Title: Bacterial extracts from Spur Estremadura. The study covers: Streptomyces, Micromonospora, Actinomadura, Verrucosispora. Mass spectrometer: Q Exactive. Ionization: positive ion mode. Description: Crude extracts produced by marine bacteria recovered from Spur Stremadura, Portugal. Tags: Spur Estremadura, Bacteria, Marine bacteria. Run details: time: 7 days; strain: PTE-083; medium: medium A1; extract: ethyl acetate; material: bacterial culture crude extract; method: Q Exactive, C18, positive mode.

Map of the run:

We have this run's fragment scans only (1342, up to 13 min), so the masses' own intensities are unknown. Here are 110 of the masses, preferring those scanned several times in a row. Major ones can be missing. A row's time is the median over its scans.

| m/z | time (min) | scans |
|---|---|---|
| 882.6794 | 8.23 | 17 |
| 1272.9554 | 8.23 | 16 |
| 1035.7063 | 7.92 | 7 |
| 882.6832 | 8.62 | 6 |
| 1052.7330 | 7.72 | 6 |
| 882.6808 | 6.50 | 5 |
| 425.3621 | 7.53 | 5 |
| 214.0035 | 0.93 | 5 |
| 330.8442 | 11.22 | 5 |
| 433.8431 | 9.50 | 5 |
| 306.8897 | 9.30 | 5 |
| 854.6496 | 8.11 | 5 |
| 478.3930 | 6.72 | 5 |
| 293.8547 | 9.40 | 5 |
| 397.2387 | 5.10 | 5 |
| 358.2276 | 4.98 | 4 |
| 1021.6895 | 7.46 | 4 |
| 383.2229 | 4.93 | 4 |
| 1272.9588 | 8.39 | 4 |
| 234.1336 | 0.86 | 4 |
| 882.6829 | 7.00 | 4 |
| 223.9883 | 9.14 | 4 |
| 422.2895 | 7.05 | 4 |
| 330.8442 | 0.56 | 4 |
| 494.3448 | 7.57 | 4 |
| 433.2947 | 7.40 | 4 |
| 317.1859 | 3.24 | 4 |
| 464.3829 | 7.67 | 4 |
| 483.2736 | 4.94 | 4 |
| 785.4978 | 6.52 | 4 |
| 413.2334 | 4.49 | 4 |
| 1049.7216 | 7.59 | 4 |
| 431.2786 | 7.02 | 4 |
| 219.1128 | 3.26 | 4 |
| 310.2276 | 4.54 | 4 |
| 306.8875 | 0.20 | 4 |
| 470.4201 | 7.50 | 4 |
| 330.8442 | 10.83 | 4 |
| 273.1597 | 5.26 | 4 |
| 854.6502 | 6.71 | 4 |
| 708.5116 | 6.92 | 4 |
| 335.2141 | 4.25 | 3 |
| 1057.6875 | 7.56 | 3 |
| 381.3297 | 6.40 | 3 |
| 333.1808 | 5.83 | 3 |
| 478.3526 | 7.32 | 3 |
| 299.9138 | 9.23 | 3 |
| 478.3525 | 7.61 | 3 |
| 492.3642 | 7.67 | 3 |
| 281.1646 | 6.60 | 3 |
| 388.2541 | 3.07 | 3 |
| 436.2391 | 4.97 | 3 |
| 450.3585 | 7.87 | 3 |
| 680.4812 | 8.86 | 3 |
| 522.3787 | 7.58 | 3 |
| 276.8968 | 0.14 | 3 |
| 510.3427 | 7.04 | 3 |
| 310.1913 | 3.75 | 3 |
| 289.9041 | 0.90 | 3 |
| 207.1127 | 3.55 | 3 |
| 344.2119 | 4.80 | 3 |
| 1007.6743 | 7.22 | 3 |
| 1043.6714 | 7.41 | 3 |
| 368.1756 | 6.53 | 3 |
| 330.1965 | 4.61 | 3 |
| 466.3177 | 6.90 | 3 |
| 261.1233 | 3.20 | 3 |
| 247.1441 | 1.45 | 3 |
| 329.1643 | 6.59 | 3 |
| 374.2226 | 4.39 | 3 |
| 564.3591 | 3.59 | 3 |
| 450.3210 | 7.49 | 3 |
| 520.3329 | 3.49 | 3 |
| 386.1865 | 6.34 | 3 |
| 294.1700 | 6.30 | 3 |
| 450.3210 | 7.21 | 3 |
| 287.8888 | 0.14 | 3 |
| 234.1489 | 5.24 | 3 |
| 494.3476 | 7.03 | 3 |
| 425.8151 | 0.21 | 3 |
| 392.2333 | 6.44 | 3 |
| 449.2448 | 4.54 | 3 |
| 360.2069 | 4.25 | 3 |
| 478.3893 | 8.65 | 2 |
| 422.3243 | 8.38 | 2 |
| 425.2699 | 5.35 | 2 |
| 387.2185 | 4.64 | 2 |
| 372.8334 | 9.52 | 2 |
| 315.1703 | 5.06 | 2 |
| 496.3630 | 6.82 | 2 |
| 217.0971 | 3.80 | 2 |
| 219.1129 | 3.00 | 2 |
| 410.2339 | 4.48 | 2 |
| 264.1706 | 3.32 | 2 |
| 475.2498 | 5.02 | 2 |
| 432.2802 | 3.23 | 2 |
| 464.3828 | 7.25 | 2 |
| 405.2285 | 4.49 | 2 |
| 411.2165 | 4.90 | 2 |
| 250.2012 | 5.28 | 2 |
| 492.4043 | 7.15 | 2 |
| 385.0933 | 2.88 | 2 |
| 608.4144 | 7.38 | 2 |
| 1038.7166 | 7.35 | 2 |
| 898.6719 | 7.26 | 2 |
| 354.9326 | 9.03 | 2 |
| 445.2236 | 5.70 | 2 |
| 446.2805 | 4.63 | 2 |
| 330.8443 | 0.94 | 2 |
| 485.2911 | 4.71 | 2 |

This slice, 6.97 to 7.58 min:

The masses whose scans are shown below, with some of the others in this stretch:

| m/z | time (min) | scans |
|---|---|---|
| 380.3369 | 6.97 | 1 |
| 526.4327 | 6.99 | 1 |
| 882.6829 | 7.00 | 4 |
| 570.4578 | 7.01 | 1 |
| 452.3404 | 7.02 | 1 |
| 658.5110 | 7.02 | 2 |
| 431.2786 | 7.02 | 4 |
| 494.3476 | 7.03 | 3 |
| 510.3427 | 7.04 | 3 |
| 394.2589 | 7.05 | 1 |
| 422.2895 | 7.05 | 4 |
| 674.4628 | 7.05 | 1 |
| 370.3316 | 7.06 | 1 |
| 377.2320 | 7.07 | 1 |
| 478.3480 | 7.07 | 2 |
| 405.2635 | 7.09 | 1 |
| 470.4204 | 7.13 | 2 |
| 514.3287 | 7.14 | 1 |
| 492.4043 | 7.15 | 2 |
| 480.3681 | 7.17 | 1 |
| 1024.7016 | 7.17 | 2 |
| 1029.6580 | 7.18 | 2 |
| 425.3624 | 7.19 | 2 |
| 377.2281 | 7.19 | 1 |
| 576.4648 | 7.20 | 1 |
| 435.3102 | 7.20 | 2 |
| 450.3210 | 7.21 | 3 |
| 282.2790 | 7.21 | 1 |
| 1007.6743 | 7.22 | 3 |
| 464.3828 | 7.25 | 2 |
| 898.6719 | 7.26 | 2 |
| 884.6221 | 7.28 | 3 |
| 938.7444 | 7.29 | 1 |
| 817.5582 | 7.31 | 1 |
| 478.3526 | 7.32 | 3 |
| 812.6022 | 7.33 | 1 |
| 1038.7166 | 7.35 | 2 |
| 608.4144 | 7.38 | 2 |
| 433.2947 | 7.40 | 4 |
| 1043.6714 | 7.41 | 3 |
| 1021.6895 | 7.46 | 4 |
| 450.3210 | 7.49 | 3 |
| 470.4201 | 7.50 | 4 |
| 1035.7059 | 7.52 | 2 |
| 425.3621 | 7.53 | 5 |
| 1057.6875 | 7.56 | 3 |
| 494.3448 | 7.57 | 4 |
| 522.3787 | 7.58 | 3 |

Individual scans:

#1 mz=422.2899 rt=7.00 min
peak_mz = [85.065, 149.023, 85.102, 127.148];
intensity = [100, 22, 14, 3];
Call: Tentative composition C24H40NO5+. Confidence 0.80.
Peak assignments: 149.023 = C8H5O3+; 85.102 = C6H13+; 85.065 = C5H9O+

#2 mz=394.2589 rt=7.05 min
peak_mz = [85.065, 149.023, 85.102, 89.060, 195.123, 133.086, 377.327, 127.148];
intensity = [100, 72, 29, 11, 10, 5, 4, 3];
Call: Ion C22H36NO5+, likely [M+NH4]+ of C22H32O5; structure open. Confidence 0.89. Class: Benzene and substituted derivatives.
Structure candidates for C22H32O5 [M+NH4]+, most likely first: 1-O-nonyl 2-O-(oxolan-2-ylmethyl) benzene-1,2-dicarboxylate, CCCCCCCCCOC(=O)c1ccccc1C(=O)OCC1CCCO1: 31%; other: 69%
Peak assignments: 195.123 = C8H19O5+; 149.023 = C8H5O3+; 85.102 = C6H13+; 85.065 = C5H9O+

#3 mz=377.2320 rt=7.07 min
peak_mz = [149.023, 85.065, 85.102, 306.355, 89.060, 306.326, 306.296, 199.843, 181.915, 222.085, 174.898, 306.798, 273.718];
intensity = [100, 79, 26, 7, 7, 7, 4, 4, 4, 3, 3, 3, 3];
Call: Elutes with scan 2, and together they fit one molecule, C22H32O5, as [M+NH4]+ there and [M+H]+ here. The ion is then C22H33O5+.
Structure candidates for C22H32O5 [M+H]+, most likely first: 1-O-nonyl 2-O-(oxolan-2-ylmethyl) benzene-1,2-dicarboxylate, CCCCCCCCCOC(=O)c1ccccc1C(=O)OCC1CCCO1: 14%; other: 86%
Peak assignments: 149.023 = C8H5O3+; 85.102 = C6H13+; 85.065 = C5H9O+

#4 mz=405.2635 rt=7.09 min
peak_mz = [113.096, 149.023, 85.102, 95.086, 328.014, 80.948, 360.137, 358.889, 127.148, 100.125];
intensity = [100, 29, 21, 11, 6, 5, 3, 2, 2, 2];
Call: Ion C24H37O5+, likely [M+H]+ of C24H36O5; structure open. Confidence 0.93.
Peak assignments: 149.023 = C8H5O3+; 113.096 = C7H13O+; 95.086 = C7H11+; 85.102 = C6H13+

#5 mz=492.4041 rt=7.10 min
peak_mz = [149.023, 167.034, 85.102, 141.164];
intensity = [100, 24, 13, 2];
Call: Ion C30H54NO4+, likely [M+NH4]+ of C30H50O4; structure open. Confidence 0.93. Class: Benzene and substituted derivatives.
Structure candidates for C30H50O4 [M+NH4]+, most likely first: Diundecyl phthalate, CCCCCCCCCCCOC(=O)c1ccccc1C(=O)OCCCCCCCCCCC: 4%; bis(9-methyldecyl) benzene-1,4-dicarboxylate, CC(C)CCCCCCCCOC(=O)c1ccc(C(=O)OCCCCCCCCC(C)C)cc1: 3%; CCCCCCCCCCCCOC(=O)c1ccc(C(=O)OCCCCCCCCCC)cc1 (in silico): 3%; other: 90%
Peak assignments: 167.034 = C8H7O4+; 149.023 = C8H5O3+; 85.102 = C6H13+

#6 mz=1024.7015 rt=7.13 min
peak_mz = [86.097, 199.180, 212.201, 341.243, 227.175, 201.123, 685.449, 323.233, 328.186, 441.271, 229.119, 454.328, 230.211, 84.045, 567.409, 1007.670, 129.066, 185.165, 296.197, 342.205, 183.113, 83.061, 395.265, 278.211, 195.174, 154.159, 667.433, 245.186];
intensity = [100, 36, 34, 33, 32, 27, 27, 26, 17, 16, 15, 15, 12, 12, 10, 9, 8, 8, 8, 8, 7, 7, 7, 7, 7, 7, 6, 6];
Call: [M+NH4]+ of C51H90N8O12; a weak lead is Lichenysin G13, CCC(C)CCCCCCC1CC(=O)NC(CCC(N)=O)C(=O)NC(CC(C)C)C(=O)NC(CC(C)C)C(=O)NC(C(C)C)C(=O)NC(CC(=O)O)C(=O)NC(CC(C)C)C(=O)NC(C(C)CC)C(=O)O1 or something close to it. Confidence 0.52. Class: Peptidomimetics.
Peak assignments: 667.433 = C28H59N8O10+; 342.205 = C17H24N7O+; 341.243 = C18H33N2O4+; 328.186 = C15H26N3O5+; 323.233 = C18H31N2O3+; 296.197 = C15H26N3O3+; 278.211 = C17H28NO2+; 245.186 = C12H25N2O3+; 230.211 = C13H28NO2+; 227.175 = C12H23N2O2+; 212.201 = C13H26NO+; 201.123 = C9H17N2O3+; 199.180 = C11H23N2O+; 195.174 = C13H23O+; 185.165 = C10H21N2O+; 183.113 = C9H15N2O2+; 154.159 = C10H20N+; 129.066 = C5H9N2O2+; 86.097 = C5H12N+; 84.045 = C4H6NO+; 83.061 = C4H7N2+

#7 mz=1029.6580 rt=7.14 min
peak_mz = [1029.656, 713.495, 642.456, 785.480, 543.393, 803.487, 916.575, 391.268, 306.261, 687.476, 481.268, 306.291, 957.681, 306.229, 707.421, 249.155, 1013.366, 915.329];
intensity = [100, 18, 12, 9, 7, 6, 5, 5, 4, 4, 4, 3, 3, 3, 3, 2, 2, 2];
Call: Comes out with scan 6, and the two masses fit one molecule, C51H90N8O12, as [M+NH4]+ there and [M+Na]+ here. That would make the ion C51H90N8NaO12+.
Structure candidates for C51H90N8O12 [M+Na]+, most likely first: Lichenysin G13, CCC(C)CCCCCCC1CC(=O)NC(CCC(N)=O)C(=O)NC(CC(C)C)C(=O)NC(CC(C)C)C(=O)NC(C(C)C)C(=O)NC(CC(=O)O)C(=O)NC(CC(C)C)C(=O)NC(C(C)CC)C(=O)O1: 12%; [Val7]lichenysin G14, CC(C)CCCCCCCCC1CC(=O)NC(CCC(N)=O)C(=O)NC(CC(C)C)C(=O)NC(CC(C)C)C(=O)NC(C(C)C)C(=O)NC(CC(=O)O)C(=O)NC(CC(C)C)C(=O)NC(C(C)C)C(=O)O1: 4%; other: 84%
Peak assignments: 1029.656 = precursor; 306.291 = C19H36N3+; 306.261 = C12H32N7O2+

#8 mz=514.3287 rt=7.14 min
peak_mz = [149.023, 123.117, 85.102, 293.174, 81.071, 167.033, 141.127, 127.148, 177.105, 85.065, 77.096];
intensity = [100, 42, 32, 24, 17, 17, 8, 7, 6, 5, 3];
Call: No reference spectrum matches. Candidate ion formulas, none certain: C27H49NO6P+ 0.82. The first would be C27H48NO6P as [M+H]+. Under C27H49NO6P+: peaks explained: 149.023 C8H5O3+, 141.127 C9H17O+, 127.148 C9H19+, 123.117 C9H15+, 85.102 C6H13+, 85.065 C5H9O+, 81.071 C6H9+.

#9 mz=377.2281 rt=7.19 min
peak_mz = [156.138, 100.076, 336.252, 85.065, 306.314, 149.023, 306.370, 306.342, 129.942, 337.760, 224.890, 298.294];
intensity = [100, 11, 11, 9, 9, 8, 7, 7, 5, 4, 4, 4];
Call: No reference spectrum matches. Candidate ion formulas, none certain: C17H33N2O7+ 0.31. By mass alone: 100.076 C5H10NO+, 85.065 C5H9O+.

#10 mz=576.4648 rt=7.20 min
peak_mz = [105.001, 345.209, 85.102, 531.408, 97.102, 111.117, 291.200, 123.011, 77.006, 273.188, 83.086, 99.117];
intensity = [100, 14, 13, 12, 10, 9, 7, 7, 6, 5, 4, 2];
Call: Ion C32H66NO5S+, likely [M+NH4]+ of C32H62O5S; structure open. Confidence 0.95. Class: Carboxylic acids and derivatives.
Peak assignments: 531.408 = C30H59O5S+; 291.200 = C15H31O3S+; 273.188 = C15H29O2S+; 123.011 = C3H7O3S+; 111.117 = C8H15+; 105.001 = C3H5O2S+; 97.102 = C7H13+; 85.102 = C6H13+; 77.006 = C2H5OS+

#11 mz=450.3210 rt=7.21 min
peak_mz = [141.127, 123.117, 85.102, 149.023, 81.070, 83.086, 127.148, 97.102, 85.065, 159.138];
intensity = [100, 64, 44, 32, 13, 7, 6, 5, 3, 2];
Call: Ion formula C26H44NO5+; adduct and structure open. Confidence 0.97.
Peak assignments: 149.023 = C8H5O3+; 141.127 = C9H17O+; 127.148 = C9H19+; 123.117 = C9H15+; 97.102 = C7H13+; 85.102 = C6H13+; 83.086 = C6H11+; 81.070 = C6H9+

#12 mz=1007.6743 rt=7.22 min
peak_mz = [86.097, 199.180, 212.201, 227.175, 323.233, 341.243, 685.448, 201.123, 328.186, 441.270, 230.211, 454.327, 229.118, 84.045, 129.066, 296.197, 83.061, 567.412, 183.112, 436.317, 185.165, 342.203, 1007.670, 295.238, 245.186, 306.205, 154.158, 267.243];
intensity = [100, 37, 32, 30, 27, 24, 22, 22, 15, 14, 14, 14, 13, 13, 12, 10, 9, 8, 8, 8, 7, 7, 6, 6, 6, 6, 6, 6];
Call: Appears at about the same time as scan 6, and together they fit one molecule, C51H90N8O12, as [M+NH4]+ there and [M+H]+ here. [M+H]+ of C51H90N8O12; a weak lead is Lichenysin G13, CCC(C)CCCCCCC1CC(=O)NC(CCC(N)=O)C(=O)NC(CC(C)C)C(=O)NC(CC(C)C)C(=O)NC(C(C)C)C(=O)NC(CC(=O)O)C(=O)NC(CC(C)C)C(=O)NC(C(C)CC)C(=O)O1 or something close to it. Confidence 0.51. Class: Peptidomimetics.
Peak assignments: 1007.670 = precursor; 454.327 = C24H44N3O5+; 341.243 = C18H33N2O4+; 323.233 = C18H31N2O3+; 306.205 = C14H24N7O+; 296.197 = C15H26N3O3+; 295.238 = C17H31N2O2+; 267.243 = C16H31N2O+; 245.186 = C12H25N2O3+; 230.211 = C13H28NO2+; 229.118 = C10H17N2O4+; 227.175 = C12H23N2O2+; 212.201 = C13H26NO+; 201.123 = C9H17N2O3+; 199.180 = C11H23N2O+; 185.165 = C10H21N2O+; 183.112 = C9H15N2O2+; 154.158 = C10H20N+; 129.066 = C5H9N2O2+; 86.097 = C5H12N+; 84.045 = C4H6NO+; 83.061 = C4H7N2+

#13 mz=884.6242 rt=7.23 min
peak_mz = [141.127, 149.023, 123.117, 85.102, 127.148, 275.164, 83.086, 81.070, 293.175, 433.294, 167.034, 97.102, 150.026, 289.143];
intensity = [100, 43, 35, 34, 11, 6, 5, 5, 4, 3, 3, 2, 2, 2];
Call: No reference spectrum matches. No formula scored well. By mass alone: 127.148 C9H19+, 123.117 C9H15+, 85.102 C6H13+, 83.086 C6H11+, 81.070 C6H9+.

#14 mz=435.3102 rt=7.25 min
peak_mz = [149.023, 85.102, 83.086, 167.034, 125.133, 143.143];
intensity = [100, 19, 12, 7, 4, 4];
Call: C26H43O5+ fits the precursor's mass; [M+H]+ of C26H42O5. Structure not assigned.
Peak assignments: 167.034 = C8H7O4+; 149.023 = C8H5O3+; 125.133 = C9H17+; 85.102 = C6H13+; 83.086 = C6H11+

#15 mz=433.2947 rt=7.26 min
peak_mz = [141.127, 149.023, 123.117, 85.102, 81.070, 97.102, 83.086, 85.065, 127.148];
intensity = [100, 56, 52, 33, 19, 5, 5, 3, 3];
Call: Ion C26H41O5+, likely [M+H]+ of C26H40O5; structure open. Confidence 0.83. Class: Benzene and substituted derivatives.
Peak assignments: 149.023 = C8H5O3+; 141.127 = C9H17O+; 123.117 = C9H15+; 97.102 = C7H13+; 85.102 = C6H13+; 83.086 = C6H11+; 81.070 = C6H9+

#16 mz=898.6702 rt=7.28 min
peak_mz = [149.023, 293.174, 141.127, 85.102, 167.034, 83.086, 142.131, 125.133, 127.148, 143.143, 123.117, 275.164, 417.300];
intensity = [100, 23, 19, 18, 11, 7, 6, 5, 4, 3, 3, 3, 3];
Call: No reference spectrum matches. No formula scored well. By mass alone: 85.102 C6H13+, 83.086 C6H11+.

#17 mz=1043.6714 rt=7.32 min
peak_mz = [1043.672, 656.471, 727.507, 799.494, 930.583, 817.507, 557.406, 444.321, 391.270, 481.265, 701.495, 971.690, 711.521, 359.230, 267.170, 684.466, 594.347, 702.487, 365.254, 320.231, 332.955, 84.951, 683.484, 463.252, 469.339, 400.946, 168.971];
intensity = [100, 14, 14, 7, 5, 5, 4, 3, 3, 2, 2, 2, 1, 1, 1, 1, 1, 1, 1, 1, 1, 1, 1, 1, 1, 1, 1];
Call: [M+Na]+ of C52H92N8O12; a weak lead is CCCCCCCCCCCC1CC(=O)NC(CCC(N)=O)C(=O)NC(CC(C)C)C(=O)NC(CC(C)C)C(=O)NC(C(C)C)C(=O)NC(CC(=O)O)C(=O)NC(CC(C)C)C(=O)NC(C(C)CC)C(=O)O1 or something close to it. Confidence 0.52.
Peak assignments: 1043.672 = precursor; 930.583 = C49H80N5O12+; 267.170 = C14H23N2O3+

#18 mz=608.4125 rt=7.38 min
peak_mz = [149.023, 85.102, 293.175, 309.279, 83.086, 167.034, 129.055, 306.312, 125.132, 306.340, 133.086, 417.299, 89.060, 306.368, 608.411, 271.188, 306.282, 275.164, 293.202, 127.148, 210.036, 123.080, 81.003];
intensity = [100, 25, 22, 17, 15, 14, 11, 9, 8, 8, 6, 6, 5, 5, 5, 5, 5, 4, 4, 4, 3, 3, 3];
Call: Tentative composition C34H58NO8+. Confidence 0.64.
Peak assignments: 608.411 = precursor; 417.299 = C26H41O4+; 309.279 = C20H37O2+; 293.175 = C17H25O4+; 275.164 = C17H23O3+; 167.034 = C8H7O4+; 149.023 = C8H5O3+; 129.055 = C6H9O3+; 125.132 = C9H17+; 85.102 = C6H13+; 83.086 = C6H11+

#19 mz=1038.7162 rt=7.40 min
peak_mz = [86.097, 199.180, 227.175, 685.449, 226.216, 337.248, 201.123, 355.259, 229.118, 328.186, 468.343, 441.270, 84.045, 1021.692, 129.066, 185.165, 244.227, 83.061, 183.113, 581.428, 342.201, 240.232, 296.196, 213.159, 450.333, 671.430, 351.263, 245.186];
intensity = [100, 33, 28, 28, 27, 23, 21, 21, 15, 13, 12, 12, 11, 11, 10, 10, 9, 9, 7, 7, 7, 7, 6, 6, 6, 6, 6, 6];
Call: Appears at about the same time as scan 17, and the two masses fit one molecule, C52H92N8O12, as [M+Na]+ there and [M+NH4]+ here. So this ion is probably C52H96N9O12+.
Structure candidates for C52H92N8O12 [M+NH4]+, most likely first: CCCCCCCCCCCC1CC(=O)NC(CCC(N)=O)C(=O)NC(CC(C)C)C(=O)NC(CC(C)C)C(=O)NC(C(C)C)C(=O)NC(CC(=O)O)C(=O)NC(CC(C)C)C(=O)NC(CC(C)C)C(=O)O1: 7%; Lichenysin G14, CCC(C)C1NC(=O)C(CC(C)C)NC(=O)C(CC(=O)O)NC(=O)C(C(C)C)NC(=O)C(CC(C)C)NC(=O)C(CC(C)C)NC(=O)C(CCC(N)=O)NC(=O)CC(CCCCCCCCC(C)C)OC1=O: 4%; CCCCCCCCCCCC1CC(=O)NC(CCC(N)=O)C(=O)NC(CC(C)C)C(=O)NC(CC(C)C)C(=O)NC(C(C)C)C(=O)NC(CC(=O)O)C(=O)NC(CC(C)C)C(=O)NC(C(C)CC)C(=O)O1: 4%; other: 85%
Peak assignments: 1021.692 = C52H93N8O12+; 355.259 = C19H35N2O4+; 342.201 = C12H24N9O3+; 337.248 = C19H33N2O3+; 328.186 = C15H26N3O5+; 296.196 = C15H26N3O3+; 245.186 = C12H25N2O3+; 244.227 = C14H30NO2+; 240.232 = C15H30NO+; 229.118 = C10H17N2O4+; 227.175 = C12H23N2O2+; 226.216 = C14H28NO+; 213.159 = C11H21N2O2+; 201.123 = C9H17N2O3+; 199.180 = C11H23N2O+; 185.165 = C10H21N2O+; 183.113 = C9H15N2O2+; 129.066 = C5H9N2O2+; 86.097 = C5H12N+; 84.045 = C4H6NO+; 83.061 = C4H7N2+

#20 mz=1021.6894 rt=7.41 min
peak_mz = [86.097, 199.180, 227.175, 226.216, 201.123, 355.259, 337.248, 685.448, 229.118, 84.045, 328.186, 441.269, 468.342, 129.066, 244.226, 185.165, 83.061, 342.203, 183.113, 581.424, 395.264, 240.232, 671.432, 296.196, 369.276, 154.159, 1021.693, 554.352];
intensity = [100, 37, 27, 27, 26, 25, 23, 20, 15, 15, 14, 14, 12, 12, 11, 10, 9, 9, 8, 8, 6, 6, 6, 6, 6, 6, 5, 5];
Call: Elutes with scan 17, and together they fit one molecule, C52H92N8O12, as [M+Na]+ there and [M+H]+ here. From this scan alone: [M+H]+ of C52H92N8O12; a weak lead is CCCCCCCCCCCC1CC(=O)NC(CCC(N)=O)C(=O)NC(CC(C)C)C(=O)NC(CC(C)C)C(=O)NC(C(C)C)C(=O)NC(CC(=O)O)C(=O)NC(CC(C)C)C(=O)NC(CC(C)C)C(=O)O1 or something close to it. Confidence 0.53.
Peak assignments: 1021.693 = precursor; 355.259 = C19H35N2O4+; 337.248 = C19H33N2O3+; 328.186 = C15H26N3O5+; 296.196 = C15H26N3O3+; 244.226 = C14H30NO2+; 240.232 = C15H30NO+; 229.118 = C10H17N2O4+; 227.175 = C12H23N2O2+; 226.216 = C14H28NO+; 201.123 = C9H17N2O3+; 199.180 = C11H23N2O+; 185.165 = C10H21N2O+; 183.113 = C9H15N2O2+; 154.159 = C10H20N+; 129.066 = C5H9N2O2+; 86.097 = C5H12N+; 84.045 = C4H6NO+; 83.061 = C4H7N2+

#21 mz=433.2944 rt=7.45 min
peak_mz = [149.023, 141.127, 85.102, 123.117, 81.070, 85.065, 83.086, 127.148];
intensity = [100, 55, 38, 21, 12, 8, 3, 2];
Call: Ion C26H41O5+, likely [M+H]+ of C26H40O5; structure open. Confidence 0.83. Class: Benzene and substituted derivatives.
Peak assignments: 149.023 = C8H5O3+; 141.127 = C9H17O+; 123.117 = C9H15+; 85.102 = C6H13+; 85.065 = C5H9O+; 81.070 = C6H9+

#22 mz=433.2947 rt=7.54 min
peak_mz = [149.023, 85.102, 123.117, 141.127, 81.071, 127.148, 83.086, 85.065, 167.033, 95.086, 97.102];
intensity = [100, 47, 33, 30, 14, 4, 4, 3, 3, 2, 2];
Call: Ion C26H41O5+, likely [M+H]+ of C26H40O5; structure open. Confidence 0.83. Class: Benzene and substituted derivatives.
Peak assignments: 149.023 = C8H5O3+; 141.127 = C9H17O+; 127.148 = C9H19+; 123.117 = C9H15+; 85.102 = C6H13+; 81.071 = C6H9+

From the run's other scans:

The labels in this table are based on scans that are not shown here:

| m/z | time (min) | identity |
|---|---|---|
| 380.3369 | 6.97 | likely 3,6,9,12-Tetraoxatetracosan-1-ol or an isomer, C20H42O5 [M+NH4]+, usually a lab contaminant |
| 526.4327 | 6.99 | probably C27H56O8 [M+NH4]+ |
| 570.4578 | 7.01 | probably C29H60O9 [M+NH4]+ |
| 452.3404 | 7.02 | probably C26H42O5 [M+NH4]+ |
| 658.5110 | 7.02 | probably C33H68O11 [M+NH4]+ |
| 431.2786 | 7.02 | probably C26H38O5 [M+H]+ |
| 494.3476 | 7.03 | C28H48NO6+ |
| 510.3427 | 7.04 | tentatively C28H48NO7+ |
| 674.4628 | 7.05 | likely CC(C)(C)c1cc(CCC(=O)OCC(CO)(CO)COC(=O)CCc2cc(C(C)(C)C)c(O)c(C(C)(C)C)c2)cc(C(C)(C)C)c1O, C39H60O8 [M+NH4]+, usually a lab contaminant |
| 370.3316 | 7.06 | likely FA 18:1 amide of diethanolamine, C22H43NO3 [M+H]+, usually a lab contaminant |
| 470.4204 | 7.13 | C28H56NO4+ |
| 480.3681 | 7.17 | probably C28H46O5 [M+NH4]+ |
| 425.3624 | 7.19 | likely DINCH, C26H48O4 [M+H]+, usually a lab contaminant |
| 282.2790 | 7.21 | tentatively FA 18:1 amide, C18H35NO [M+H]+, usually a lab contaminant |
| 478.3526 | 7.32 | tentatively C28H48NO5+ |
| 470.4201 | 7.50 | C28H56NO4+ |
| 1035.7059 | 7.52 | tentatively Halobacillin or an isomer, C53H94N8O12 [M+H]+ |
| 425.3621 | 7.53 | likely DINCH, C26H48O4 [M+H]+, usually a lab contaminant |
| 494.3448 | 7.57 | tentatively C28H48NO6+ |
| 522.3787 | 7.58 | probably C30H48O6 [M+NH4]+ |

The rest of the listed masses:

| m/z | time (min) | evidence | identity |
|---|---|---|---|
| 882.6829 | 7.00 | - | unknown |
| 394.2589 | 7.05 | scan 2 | probably C22H32O5 [M+NH4]+ |
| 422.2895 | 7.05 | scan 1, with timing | probably [M+NH4]+ of the molecule that gives 405.2635 (C24H36O5) |
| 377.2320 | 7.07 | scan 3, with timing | probably [M+H]+ of the molecule that gives 394.2589 (C22H32O5) |
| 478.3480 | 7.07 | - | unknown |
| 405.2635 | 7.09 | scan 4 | probably C24H36O5 [M+H]+ |
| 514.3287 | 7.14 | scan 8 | unknown |
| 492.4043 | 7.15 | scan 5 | probably C30H50O4 [M+NH4]+ |
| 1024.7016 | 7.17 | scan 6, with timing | probably [M+NH4]+ of the molecule that gives 1007.6743 (tentatively Lichenysin G13 or an isomer) |
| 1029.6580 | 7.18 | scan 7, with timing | probably [M+Na]+ of the molecule that gives 1007.6743 (tentatively Lichenysin G13 or an isomer) |
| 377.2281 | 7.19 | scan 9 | unknown |
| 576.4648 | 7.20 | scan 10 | probably C32H62O5S [M+NH4]+ |
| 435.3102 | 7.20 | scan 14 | probably C26H42O5 [M+H]+ |
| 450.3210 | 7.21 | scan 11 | C26H44NO5+ |
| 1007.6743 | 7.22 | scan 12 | tentatively Lichenysin G13 or an isomer, C51H90N8O12 [M+H]+ |
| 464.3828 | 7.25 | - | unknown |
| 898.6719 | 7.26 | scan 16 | unknown |
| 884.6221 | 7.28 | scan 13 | unknown |
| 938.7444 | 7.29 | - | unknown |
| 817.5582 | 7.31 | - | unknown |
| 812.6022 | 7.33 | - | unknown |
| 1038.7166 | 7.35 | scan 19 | probably C52H92N8O12 [M+NH4]+ |
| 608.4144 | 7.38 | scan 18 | tentatively C34H58NO8+ |
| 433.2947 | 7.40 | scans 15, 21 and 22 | probably C26H40O5 [M+H]+ |
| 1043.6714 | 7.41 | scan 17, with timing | tentatively CCCCCCCCCCCC1CC(=O)NC(CCC(N)=O)C(=O)NC(CC(C)C)C(=O)NC(CC(C)C)C(=O)NC(C(C)C)C(=O)NC(CC(=O)O)C(=O)NC(CC(C)C)C(=O)NC(C(C)CC)C(=O)O1 or an isomer, C52H92N8O12 [M+Na]+, though it may just be [M+Na]+ of the molecule that gives 1021.6895 (C52H92N8O12) |
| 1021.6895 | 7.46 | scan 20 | tentatively CCCCCCCCCCCC1CC(=O)NC(CCC(N)=O)C(=O)NC(CC(C)C)C(=O)NC(CC(C)C)C(=O)NC(C(C)C)C(=O)NC(CC(=O)O)C(=O)NC(CC(C)C)C(=O)NC(CC(C)C)C(=O)O1 or an isomer, C52H92N8O12 [M+H]+ |
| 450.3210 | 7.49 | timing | probably [M+NH4]+ of the molecule that gives 433.2947 (C26H40O5) |
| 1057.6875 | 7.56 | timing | probably [M+Na]+ of the molecule that gives 1035.7059 (tentatively Halobacillin or an isomer) |

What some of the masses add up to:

- At 7.05 min, 2 masses probably come from one molecule, C22H32O5: 394.2589 [M+NH4]+ and 377.2320 [M+H]+.
- At 7.09 min, 2 masses probably come from one molecule, C24H36O5: 405.2635 [M+H]+ and 422.2895 [M+NH4]+.
- At 7.22 min, 3 masses probably come from one molecule, tentatively Lichenysin G13 or an isomer (C51H90N8O12): 1007.6743 [M+H]+, 1029.6580 [M+Na]+ and 1024.7016 [M+NH4]+.
- At 7.40 min, 2 masses probably come from one molecule, C26H40O5: 433.2947 [M+H]+ and 450.3210 [M+NH4]+.
- At 7.52 min, 2 masses probably come from one molecule, tentatively Halobacillin or an isomer (C53H94N8O12): 1035.7059 [M+H]+ and 1057.6875 [M+Na]+.